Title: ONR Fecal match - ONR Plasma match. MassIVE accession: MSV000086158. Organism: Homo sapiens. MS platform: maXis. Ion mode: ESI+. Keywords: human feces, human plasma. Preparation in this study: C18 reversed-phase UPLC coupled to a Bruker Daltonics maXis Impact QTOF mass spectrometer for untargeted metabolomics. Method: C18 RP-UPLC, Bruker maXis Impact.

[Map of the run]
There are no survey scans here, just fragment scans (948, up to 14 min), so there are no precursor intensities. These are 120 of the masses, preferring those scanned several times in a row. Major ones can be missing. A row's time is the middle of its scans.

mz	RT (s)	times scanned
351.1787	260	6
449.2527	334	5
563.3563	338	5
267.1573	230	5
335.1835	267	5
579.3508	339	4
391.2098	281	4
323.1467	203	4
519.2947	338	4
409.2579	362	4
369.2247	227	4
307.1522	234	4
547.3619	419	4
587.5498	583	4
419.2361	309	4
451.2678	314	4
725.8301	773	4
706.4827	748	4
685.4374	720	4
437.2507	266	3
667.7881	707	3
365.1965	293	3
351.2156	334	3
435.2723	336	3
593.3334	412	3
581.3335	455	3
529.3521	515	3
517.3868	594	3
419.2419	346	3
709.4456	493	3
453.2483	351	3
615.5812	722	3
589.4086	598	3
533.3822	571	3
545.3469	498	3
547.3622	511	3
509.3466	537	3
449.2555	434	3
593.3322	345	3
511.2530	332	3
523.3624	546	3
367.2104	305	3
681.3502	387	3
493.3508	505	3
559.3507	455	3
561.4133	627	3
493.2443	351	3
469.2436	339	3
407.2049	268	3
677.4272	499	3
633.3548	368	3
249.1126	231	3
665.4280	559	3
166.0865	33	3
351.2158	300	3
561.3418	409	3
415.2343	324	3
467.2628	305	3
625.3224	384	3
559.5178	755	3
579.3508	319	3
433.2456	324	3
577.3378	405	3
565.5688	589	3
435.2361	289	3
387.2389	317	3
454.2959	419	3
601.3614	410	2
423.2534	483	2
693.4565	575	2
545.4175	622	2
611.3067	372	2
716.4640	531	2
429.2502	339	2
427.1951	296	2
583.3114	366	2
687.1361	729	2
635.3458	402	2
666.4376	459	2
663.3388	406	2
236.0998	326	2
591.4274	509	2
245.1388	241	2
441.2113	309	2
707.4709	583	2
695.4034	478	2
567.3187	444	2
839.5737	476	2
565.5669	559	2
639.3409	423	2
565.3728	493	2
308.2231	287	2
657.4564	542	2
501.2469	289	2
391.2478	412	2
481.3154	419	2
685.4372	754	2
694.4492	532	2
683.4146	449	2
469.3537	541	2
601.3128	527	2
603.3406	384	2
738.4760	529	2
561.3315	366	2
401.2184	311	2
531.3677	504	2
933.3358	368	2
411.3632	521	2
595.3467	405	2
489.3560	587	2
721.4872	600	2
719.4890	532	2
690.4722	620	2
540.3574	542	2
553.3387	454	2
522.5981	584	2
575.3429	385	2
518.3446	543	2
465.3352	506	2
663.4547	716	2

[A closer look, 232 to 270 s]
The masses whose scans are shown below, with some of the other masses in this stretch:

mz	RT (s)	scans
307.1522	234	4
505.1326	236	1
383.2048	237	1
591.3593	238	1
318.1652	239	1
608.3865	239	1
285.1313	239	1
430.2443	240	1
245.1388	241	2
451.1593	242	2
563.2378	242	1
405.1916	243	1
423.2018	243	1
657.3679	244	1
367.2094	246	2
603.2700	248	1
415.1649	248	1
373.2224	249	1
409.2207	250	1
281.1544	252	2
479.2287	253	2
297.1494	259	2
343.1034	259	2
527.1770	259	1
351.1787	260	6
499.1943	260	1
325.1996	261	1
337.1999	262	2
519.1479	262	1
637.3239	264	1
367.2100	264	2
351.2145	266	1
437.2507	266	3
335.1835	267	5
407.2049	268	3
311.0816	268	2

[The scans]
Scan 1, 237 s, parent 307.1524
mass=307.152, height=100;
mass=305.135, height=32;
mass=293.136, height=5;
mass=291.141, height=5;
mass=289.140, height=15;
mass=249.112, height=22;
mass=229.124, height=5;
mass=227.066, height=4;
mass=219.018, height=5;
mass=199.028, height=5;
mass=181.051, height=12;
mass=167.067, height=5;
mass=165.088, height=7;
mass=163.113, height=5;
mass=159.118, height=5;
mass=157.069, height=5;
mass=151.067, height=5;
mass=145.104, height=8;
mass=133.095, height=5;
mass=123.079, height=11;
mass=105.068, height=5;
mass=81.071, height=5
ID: Best ion formula, uncertain: C15H24NaO5+.

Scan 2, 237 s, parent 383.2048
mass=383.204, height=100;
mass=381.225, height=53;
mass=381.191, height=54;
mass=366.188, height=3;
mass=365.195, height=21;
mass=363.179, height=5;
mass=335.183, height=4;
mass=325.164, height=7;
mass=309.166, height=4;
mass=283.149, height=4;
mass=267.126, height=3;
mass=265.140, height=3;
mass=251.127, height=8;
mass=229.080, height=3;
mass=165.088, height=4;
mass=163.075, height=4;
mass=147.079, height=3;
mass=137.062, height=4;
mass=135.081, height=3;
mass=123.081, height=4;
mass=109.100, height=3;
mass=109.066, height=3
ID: Precursor loses H2O to 365.195. Low-mass fragments fit 109.066 C7H9O+. Formula: undetermined. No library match.

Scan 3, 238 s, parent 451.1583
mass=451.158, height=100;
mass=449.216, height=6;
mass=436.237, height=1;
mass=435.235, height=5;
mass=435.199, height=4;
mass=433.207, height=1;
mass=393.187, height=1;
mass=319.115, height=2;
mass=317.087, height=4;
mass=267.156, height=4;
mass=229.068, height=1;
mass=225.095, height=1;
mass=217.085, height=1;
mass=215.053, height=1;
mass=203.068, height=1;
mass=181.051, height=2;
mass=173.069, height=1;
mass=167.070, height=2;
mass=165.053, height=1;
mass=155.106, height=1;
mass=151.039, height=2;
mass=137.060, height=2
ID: Best ion formula, uncertain: C20H28NaO10+. Confidence 0.57.
Peak formulas, by exact mass:
m/z 137.060 C8H9O2+
m/z 151.039 C8H7O3+
m/z 155.106 C9H15O2+
m/z 165.053 C7H10NaO3+
m/z 167.070 C9H11O3+
m/z 181.051 C9H9O4+
m/z 203.068 C10H12NaO3+
m/z 215.053 C7H12NaO6+
m/z 229.068 C8H14NaO6+
m/z 267.156 C13H24NaO4+
m/z 319.115 C15H20NaO6+
m/z 451.158 precursor
Ranked candidates for C20H28O10 [M+Na]+:
Furcatin, C=CCc1ccc(OC2OC(COC3OCC(O)(CO)C3O)C(O)C(O)C2O)cc1 0.21
CC=Cc1ccc(OC2OC(COC3OCC(O)(CO)C3O)C(O)C(O)C2O)cc1 0.06
C=CCc1ccc(OC2OC(COC3OCC(O)C(O)C3O)C(O)C(O)C2O)cc1 0.05
CC=Cc1ccc(OC2OC(COC3OCC(O)C(O)C3O)C(O)C(O)C2O)cc1 0.05
not listed 0.63

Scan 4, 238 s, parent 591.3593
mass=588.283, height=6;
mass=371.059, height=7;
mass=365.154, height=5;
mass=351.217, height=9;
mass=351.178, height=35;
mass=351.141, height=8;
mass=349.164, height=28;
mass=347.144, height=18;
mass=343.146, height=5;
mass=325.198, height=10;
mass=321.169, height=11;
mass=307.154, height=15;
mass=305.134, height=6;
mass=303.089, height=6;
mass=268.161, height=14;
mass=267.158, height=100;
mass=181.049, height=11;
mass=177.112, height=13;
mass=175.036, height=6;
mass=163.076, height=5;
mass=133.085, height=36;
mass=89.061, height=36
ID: Best ion formula, uncertain: C26H55O14+. A better scan would help confirm this.

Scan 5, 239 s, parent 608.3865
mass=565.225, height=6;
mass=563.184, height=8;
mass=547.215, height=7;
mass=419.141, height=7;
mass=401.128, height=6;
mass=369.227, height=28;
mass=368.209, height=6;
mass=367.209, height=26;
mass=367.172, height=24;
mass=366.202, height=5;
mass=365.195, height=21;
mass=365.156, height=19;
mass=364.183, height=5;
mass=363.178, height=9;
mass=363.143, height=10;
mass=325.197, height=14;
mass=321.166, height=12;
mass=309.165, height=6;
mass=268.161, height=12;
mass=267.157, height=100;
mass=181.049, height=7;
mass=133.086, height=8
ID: Best ion formula, uncertain: C26H58NO14+. This ion alone may not settle the call.

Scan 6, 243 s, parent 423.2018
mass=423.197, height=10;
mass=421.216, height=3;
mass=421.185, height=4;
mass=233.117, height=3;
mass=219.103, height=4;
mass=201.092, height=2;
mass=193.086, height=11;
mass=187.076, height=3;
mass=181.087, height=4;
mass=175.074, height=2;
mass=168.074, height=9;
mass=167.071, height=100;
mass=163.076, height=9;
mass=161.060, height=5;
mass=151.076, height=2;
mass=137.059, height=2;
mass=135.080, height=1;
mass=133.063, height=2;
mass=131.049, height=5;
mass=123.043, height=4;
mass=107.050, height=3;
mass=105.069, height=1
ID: Tentatively 5,5'-Dimethoxysecoisolariciresinol, COc1cc(CC(CO)C(CO)Cc2cc(OC)c(O)c(OC)c2)cc(OC)c1O (C22H30O8, [M+H]+). Confidence 0.54. Likely class: Dibenzylbutane lignans.
Peak formulas, by exact mass:
m/z 131.049 C9H7O+
m/z 161.060 C10H9O2+
m/z 163.076 C10H11O2+
m/z 167.071 C9H11O3+
m/z 181.087 C10H13O3+
m/z 193.086 C11H13O3+
m/z 219.103 C13H15O3+
Ranked candidates for C22H30O8 [M+H]+:
5,5'-Dimethoxysecoisolariciresinol, COc1cc(CC(CO)C(CO)Cc2cc(OC)c(O)c(OC)c2)cc(OC)c1O 0.54
COc1cc(CC(O)C(O)CC(O)CCc2cc(OC)c(O)c(OC)c2)ccc1O 0.04
not listed 0.42

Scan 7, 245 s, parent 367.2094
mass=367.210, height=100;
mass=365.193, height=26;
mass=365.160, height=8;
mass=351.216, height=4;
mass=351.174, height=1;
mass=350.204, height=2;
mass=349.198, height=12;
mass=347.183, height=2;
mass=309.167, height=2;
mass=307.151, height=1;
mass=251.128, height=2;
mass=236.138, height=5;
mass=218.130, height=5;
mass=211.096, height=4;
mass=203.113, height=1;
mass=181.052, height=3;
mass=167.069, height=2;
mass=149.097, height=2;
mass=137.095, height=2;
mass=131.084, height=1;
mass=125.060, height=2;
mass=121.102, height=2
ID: Best ion formula, uncertain: C18H32NaO6+.

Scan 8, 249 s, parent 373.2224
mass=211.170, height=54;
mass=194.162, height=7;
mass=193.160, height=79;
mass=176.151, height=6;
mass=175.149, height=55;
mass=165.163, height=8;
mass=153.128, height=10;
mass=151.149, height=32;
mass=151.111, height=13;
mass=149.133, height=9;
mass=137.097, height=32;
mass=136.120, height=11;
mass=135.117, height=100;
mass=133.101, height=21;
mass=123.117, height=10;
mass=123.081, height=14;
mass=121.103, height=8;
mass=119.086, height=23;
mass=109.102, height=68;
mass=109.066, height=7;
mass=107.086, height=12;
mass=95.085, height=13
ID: Likely formula C19H32O7 ([M+H]+, ion C19H33O7+). Confidence 0.97. Likely class: Fatty Acyls.
Peak formulas, by exact mass:
m/z 95.085 C7H11+
m/z 107.086 C8H11+
m/z 109.066 C7H9O+
m/z 109.102 C8H13+
m/z 119.086 C9H11+
m/z 121.103 C9H13+
m/z 123.081 C8H11O+
m/z 123.117 C9H15+
m/z 133.101 C10H13+
m/z 135.117 C10H15+
m/z 137.097 C9H13O+
m/z 149.133 C11H17+
m/z 151.111 C10H15O+
m/z 151.149 C11H19+
m/z 153.128 C10H17O+
m/z 165.163 C12H21+
m/z 175.149 C13H19+
m/z 193.160 C13H21O+
m/z 211.170 C13H23O2+
Ranked candidates for C19H32O7 [M+H]+:
CC1=CC(=O)CC(C)(C)C1CCC(C)OC1OC(CO)C(O)C(O)C1O 0.12
not listed 0.88

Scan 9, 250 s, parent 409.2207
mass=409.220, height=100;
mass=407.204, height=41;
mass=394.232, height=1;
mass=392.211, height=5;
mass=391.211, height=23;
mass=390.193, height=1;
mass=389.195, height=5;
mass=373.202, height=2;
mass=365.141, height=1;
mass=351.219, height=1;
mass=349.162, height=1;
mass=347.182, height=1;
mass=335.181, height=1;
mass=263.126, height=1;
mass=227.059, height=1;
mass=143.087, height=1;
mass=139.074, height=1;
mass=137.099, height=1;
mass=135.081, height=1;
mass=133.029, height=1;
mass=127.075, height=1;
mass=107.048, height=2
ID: Best ion formula, uncertain: C20H34NaO7+.

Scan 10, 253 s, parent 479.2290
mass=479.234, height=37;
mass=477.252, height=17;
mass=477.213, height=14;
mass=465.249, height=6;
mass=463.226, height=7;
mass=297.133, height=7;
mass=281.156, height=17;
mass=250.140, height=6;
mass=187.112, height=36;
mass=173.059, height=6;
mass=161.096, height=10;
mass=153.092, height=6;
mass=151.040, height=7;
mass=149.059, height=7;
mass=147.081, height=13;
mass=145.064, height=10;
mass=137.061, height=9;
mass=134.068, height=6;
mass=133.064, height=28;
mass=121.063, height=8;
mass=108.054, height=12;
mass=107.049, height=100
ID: Tentatively OCC1OC(OC(CCc2ccc(O)cc2)CC(O)CCc2ccc(O)cc2)C(O)C(O)C1O or a related isomer (C25H34O9, [M+H]+). Confidence 0.51.
Peak formulas, by exact mass:
m/z 107.049 C7H7O+
m/z 133.064 C9H9O+
m/z 137.061 C8H9O2+
m/z 147.081 C10H11O+
m/z 149.059 C9H9O2+
m/z 151.040 C8H7O3+
m/z 153.092 C9H13O2+
m/z 161.096 C11H13O+
m/z 187.112 C13H15O+
m/z 281.156 C19H21O2+
m/z 297.133 C15H21O6+
m/z 479.234 precursor
Ranked candidates for C25H34O9 [M+H]+:
OCC1OC(OC(CCc2ccc(O)cc2)CC(O)CCc2ccc(O)cc2)C(O)C(O)C1O 0.24
not listed 0.76

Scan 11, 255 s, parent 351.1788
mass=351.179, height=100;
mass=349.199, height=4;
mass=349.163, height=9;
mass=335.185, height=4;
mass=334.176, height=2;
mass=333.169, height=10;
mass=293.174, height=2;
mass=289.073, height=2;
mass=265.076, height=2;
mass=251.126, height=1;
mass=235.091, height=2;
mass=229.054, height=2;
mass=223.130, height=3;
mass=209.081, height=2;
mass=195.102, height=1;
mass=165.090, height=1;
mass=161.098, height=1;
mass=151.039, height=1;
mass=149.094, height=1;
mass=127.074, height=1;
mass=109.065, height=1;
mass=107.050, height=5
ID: Likely formula C17H28O6 ([M+Na]+, ion C17H28NaO6+). Confidence 0.91.
Peak formulas, by exact mass:
m/z 107.050 C7H7O+
m/z 109.065 C7H9O+
m/z 127.074 C5H12NaO2+
m/z 149.094 C8H14NaO+
m/z 151.039 C8H7O3+
m/z 161.098 C11H13O+
m/z 195.102 C11H15O3+
m/z 209.081 C11H13O4+
m/z 223.130 C11H20NaO3+
m/z 251.126 C12H20NaO4+
m/z 333.169 C17H26NaO5+ (H2O lost)
m/z 351.179 precursor

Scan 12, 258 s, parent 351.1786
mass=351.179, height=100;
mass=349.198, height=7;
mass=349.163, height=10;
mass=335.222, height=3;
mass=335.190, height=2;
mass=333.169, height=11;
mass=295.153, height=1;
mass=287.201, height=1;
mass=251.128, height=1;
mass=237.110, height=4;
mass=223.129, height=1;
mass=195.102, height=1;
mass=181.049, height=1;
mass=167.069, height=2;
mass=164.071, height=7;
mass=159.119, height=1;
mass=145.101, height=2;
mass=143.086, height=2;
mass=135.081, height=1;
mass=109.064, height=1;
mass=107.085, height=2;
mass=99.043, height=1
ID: Best ion formula, uncertain: C17H28NaO6+. Confidence 0.57.
Peak formulas, by exact mass:
m/z 107.085 C8H11+
m/z 135.081 C9H11O+
m/z 143.086 C11H11+
m/z 145.101 C11H13+
m/z 167.069 C7H12NaO3+
m/z 195.102 C11H15O3+
m/z 237.110 C11H18NaO4+
m/z 333.169 C17H26NaO5+ (H2O lost)
m/z 351.179 precursor

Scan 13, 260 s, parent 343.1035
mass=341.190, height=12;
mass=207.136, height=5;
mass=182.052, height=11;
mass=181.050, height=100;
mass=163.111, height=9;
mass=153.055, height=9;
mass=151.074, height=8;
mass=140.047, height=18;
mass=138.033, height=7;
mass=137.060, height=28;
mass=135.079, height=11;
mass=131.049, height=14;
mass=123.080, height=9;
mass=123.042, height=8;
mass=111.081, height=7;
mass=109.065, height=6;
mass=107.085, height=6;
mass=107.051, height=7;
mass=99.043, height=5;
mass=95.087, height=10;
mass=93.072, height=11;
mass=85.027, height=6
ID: Best ion formula, uncertain: C15H19O9+. Confidence 0.82.
Peak formulas, by exact mass:
m/z 95.087 C7H11+
m/z 99.043 C5H7O2+
m/z 107.085 C8H11+
m/z 109.065 C7H9O+
m/z 111.081 C7H11O+
m/z 123.080 C8H11O+
m/z 131.049 C9H7O+
m/z 137.060 C8H9O2+
m/z 153.055 C8H9O3+
m/z 181.050 C9H9O4+

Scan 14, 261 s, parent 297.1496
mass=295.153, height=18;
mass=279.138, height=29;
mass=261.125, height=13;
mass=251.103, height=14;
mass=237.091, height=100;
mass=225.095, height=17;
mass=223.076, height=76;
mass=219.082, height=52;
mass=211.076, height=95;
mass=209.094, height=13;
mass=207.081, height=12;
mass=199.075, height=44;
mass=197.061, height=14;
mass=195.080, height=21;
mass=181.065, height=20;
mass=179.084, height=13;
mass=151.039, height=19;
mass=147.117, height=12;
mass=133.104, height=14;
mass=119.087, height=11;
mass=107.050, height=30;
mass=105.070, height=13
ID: Ion formula C19H21O3+; adduct and structure open. Confidence 1.00.
Peak formulas, by exact mass:
m/z 105.070 C8H9+
m/z 107.050 C7H7O+
m/z 119.087 C9H11+
m/z 147.117 C11H15+
m/z 151.039 C8H7O3+
m/z 181.065 C13H9O+
m/z 195.080 C14H11O+
m/z 197.061 C13H9O2+
m/z 199.075 C13H11O2+ (C6H10O lost)
m/z 207.081 C15H11O+ (C4H10O2 lost)
m/z 211.076 C14H11O2+ (C5H10O lost)
m/z 219.082 C16H11O+
m/z 223.076 C15H11O2+ (C4H10O lost)
m/z 237.091 C16H13O2+ (C3H8O lost)
m/z 279.138 C19H19O2+ (H2O lost)

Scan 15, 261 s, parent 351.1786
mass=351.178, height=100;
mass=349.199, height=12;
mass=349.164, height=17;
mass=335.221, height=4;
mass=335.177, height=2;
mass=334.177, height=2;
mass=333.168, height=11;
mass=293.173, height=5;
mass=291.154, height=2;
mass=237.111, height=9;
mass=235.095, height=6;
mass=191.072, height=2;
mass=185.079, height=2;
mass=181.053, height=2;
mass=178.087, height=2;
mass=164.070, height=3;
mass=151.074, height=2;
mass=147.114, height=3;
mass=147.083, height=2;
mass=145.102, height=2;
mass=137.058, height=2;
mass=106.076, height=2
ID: Ion formula C17H28NaO6+; adduct and structure open. A better scan would help confirm this.

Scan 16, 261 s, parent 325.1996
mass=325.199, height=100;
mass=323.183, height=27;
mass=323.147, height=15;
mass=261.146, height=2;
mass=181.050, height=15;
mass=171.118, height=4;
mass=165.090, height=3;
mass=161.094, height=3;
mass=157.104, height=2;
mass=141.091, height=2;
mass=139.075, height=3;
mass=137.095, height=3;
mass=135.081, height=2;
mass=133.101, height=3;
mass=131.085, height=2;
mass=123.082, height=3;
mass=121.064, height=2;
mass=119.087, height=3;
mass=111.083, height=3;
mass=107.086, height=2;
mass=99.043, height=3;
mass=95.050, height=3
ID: Low-mass fragments fit 171.118 C13H15+, 123.082 C8H11O+, 107.086 C8H11+. Formula: undetermined. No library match.

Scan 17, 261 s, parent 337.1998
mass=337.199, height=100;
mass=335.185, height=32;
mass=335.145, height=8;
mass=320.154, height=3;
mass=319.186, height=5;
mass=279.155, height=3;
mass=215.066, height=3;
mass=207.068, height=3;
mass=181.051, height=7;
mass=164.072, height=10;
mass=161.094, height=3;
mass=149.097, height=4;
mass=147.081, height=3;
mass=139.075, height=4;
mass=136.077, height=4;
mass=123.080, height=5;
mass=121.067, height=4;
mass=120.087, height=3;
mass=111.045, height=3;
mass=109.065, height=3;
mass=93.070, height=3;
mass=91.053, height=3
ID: Best ion formula, uncertain: C17H30NaO5+. This spectrum alone may not be enough to confirm it.

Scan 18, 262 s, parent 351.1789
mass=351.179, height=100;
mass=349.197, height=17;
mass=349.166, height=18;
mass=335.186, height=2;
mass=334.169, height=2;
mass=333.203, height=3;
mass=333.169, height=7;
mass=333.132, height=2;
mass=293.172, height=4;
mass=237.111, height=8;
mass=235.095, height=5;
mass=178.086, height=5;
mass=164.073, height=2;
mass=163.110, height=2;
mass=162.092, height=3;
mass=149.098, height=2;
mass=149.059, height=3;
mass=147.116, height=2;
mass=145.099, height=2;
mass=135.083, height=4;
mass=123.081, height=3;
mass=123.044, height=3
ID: Best ion formula, uncertain: C17H28NaO6+. A better scan would help confirm this.

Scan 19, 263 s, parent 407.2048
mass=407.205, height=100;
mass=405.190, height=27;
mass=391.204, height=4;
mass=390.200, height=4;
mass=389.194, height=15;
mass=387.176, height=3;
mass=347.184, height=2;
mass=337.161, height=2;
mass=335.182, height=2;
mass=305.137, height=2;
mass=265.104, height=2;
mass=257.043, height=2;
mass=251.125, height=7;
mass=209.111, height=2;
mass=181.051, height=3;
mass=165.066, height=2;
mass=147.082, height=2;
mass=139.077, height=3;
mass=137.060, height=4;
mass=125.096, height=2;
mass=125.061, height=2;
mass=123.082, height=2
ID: Best ion formula, uncertain: C20H32NaO7+.

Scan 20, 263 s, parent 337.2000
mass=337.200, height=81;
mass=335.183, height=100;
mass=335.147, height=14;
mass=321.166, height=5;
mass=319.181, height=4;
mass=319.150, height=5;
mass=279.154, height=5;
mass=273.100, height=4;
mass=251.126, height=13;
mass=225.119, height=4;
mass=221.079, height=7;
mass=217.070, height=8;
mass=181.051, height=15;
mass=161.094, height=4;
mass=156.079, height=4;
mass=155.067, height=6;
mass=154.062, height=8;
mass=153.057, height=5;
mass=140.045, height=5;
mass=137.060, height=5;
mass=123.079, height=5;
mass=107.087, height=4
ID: Best ion formula, uncertain: C17H30NaO5+. This spectrum alone may not be enough to confirm it.

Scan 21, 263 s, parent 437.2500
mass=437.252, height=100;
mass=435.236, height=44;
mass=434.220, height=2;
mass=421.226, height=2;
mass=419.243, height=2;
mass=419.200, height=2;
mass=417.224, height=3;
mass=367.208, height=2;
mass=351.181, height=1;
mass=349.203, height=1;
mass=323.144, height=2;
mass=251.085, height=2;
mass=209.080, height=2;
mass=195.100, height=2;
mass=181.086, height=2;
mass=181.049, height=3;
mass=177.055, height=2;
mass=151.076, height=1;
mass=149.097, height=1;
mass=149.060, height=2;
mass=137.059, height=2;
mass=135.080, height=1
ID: Formula candidates: C19H37N2O9+ 0.43. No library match.

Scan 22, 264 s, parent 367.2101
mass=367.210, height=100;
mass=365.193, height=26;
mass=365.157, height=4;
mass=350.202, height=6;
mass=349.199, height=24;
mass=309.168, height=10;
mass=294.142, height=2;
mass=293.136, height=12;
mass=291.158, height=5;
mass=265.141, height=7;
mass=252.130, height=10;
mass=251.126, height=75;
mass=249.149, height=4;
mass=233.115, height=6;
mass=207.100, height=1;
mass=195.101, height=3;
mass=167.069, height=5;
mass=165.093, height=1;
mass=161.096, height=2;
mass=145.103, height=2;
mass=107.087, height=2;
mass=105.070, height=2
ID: Likely formula C18H32O6 ([M+Na]+, ion C18H32NaO6+). Confidence 0.84.
Peak formulas, by exact mass:
m/z 167.069 C7H12NaO3+
m/z 233.115 C12H18NaO3+
m/z 249.149 C15H21O3+
m/z 251.126 C12H20NaO4+
m/z 265.141 C13H22NaO4+
m/z 293.136 C14H22NaO5+ (C4H10O lost)
m/z 309.168 C15H26NaO5+ (C3H6O lost)
m/z 349.199 C18H30NaO5+ (H2O lost)
m/z 367.210 precursor

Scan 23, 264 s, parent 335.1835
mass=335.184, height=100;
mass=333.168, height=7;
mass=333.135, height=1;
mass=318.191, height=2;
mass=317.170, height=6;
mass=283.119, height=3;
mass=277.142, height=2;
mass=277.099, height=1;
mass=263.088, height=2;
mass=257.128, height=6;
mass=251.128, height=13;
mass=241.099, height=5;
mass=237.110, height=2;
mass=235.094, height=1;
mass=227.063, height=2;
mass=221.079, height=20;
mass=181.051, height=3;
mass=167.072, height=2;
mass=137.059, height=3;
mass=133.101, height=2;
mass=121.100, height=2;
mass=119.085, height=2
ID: Best ion formula, uncertain: C17H28NaO5+. A better scan would help confirm this. Confidence 0.84.
Peak formulas, by exact mass:
m/z 133.101 C10H13+
m/z 137.059 C6H10NaO2+
m/z 167.072 C9H11O3+
m/z 181.051 C9H9O4+
m/z 221.079 C10H14NaO4+
m/z 235.094 C11H16NaO4+
m/z 237.110 C11H18NaO4+ (C6H10O lost)
m/z 263.088 C12H16NaO5+ (C5H12 lost)
m/z 335.184 precursor
Ranked candidates for C17H28O5 [M+Na]+:
Arteether, CCOC1OC2OC3(C)CCC4C(C)CCC(C1C)C24OO3 0.24
not listed 0.76

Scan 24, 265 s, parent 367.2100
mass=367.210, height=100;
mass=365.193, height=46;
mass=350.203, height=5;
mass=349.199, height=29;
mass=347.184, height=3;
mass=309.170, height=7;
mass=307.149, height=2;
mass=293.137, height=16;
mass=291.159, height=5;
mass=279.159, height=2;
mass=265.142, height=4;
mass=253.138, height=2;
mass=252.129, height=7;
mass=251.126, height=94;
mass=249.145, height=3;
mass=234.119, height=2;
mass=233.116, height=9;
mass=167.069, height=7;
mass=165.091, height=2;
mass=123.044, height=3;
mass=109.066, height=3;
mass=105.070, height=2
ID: Likely formula C18H32O6 ([M+Na]+, ion C18H32NaO6+). Confidence 0.83.
Peak formulas, by exact mass:
m/z 167.069 C7H12NaO3+
m/z 233.116 C12H18NaO3+
m/z 251.126 C12H20NaO4+
m/z 265.142 C13H22NaO4+
m/z 293.137 C14H22NaO5+ (C4H10O lost)
m/z 349.199 C18H30NaO5+ (H2O lost)
m/z 367.210 precursor

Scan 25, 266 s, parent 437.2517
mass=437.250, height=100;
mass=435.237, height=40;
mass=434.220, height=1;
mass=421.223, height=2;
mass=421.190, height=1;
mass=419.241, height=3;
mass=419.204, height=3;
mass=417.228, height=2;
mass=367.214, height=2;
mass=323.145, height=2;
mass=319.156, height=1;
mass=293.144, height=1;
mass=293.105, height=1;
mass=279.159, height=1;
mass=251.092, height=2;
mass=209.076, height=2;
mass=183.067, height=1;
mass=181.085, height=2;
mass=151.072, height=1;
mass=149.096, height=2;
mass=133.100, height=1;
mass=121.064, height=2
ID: Best ion formula, uncertain: C22H38NaO7+.

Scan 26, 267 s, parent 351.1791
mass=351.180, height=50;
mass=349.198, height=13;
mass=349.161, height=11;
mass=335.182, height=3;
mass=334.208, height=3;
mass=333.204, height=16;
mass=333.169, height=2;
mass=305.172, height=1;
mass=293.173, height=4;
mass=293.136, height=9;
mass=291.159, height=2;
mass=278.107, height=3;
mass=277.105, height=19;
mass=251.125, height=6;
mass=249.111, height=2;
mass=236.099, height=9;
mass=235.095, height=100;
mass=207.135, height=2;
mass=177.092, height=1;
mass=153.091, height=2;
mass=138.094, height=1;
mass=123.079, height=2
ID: Best ion formula, uncertain: C17H28NaO6+. Confidence 0.50.
Peak formulas, by exact mass:
m/z 235.095 C11H16NaO4+
m/z 251.125 C12H20NaO4+
m/z 277.105 C13H18NaO5+ (C4H10O lost)
m/z 293.136 C14H22NaO5+ (C3H6O lost)
m/z 351.180 precursor

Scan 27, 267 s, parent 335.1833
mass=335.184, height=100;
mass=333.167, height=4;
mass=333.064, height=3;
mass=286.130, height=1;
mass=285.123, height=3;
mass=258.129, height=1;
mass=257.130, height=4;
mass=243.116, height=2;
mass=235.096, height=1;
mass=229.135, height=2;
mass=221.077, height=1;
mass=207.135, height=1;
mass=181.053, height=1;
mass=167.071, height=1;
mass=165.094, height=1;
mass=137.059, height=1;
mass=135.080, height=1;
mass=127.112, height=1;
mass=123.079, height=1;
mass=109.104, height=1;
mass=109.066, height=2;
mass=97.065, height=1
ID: Best ion formula, uncertain: C17H28NaO5+. A better scan would help confirm this.

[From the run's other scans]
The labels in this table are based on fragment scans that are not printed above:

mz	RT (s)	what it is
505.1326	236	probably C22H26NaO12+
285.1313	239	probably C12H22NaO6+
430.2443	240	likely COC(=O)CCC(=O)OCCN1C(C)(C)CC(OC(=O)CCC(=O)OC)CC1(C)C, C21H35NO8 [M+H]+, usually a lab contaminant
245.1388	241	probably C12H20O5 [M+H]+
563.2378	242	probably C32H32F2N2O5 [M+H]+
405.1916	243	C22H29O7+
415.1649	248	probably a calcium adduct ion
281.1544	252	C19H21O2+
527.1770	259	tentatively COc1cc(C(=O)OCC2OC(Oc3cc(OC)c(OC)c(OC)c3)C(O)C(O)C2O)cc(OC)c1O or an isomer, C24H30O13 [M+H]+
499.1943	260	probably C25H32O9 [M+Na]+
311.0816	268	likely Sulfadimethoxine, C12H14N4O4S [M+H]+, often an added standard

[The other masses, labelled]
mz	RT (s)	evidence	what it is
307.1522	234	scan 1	tentatively C15H24NaO5+
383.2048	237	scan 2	not assigned
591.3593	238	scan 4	tentatively C26H55O14+
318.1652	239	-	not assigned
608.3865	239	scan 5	tentatively C26H58NO14+
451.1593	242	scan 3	tentatively C20H28NaO10+
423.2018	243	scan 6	tentatively 5,5'-Dimethoxysecoisolariciresinol, C22H30O8 [M+H]+
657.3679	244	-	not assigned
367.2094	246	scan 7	tentatively C18H32NaO6+
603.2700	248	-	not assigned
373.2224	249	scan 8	probably C19H32O7 [M+H]+
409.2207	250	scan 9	tentatively C20H34NaO7+
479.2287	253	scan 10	tentatively OCC1OC(OC(CCc2ccc(O)cc2)CC(O)CCc2ccc(O)cc2)C(O)C(O)C1O or an isomer, C25H34O9 [M+H]+
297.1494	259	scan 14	C19H21O3+
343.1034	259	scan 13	tentatively C15H19O9+
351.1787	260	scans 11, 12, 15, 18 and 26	probably C17H28O6 [M+Na]+
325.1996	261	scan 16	not assigned
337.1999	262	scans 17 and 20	tentatively C17H30NaO5+
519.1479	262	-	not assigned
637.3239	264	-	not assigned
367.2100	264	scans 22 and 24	probably C18H32O6 [M+Na]+
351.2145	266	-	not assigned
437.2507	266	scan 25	tentatively C22H38NaO7+
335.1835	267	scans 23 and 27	tentatively C17H28NaO5+
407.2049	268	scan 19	tentatively C20H32NaO7+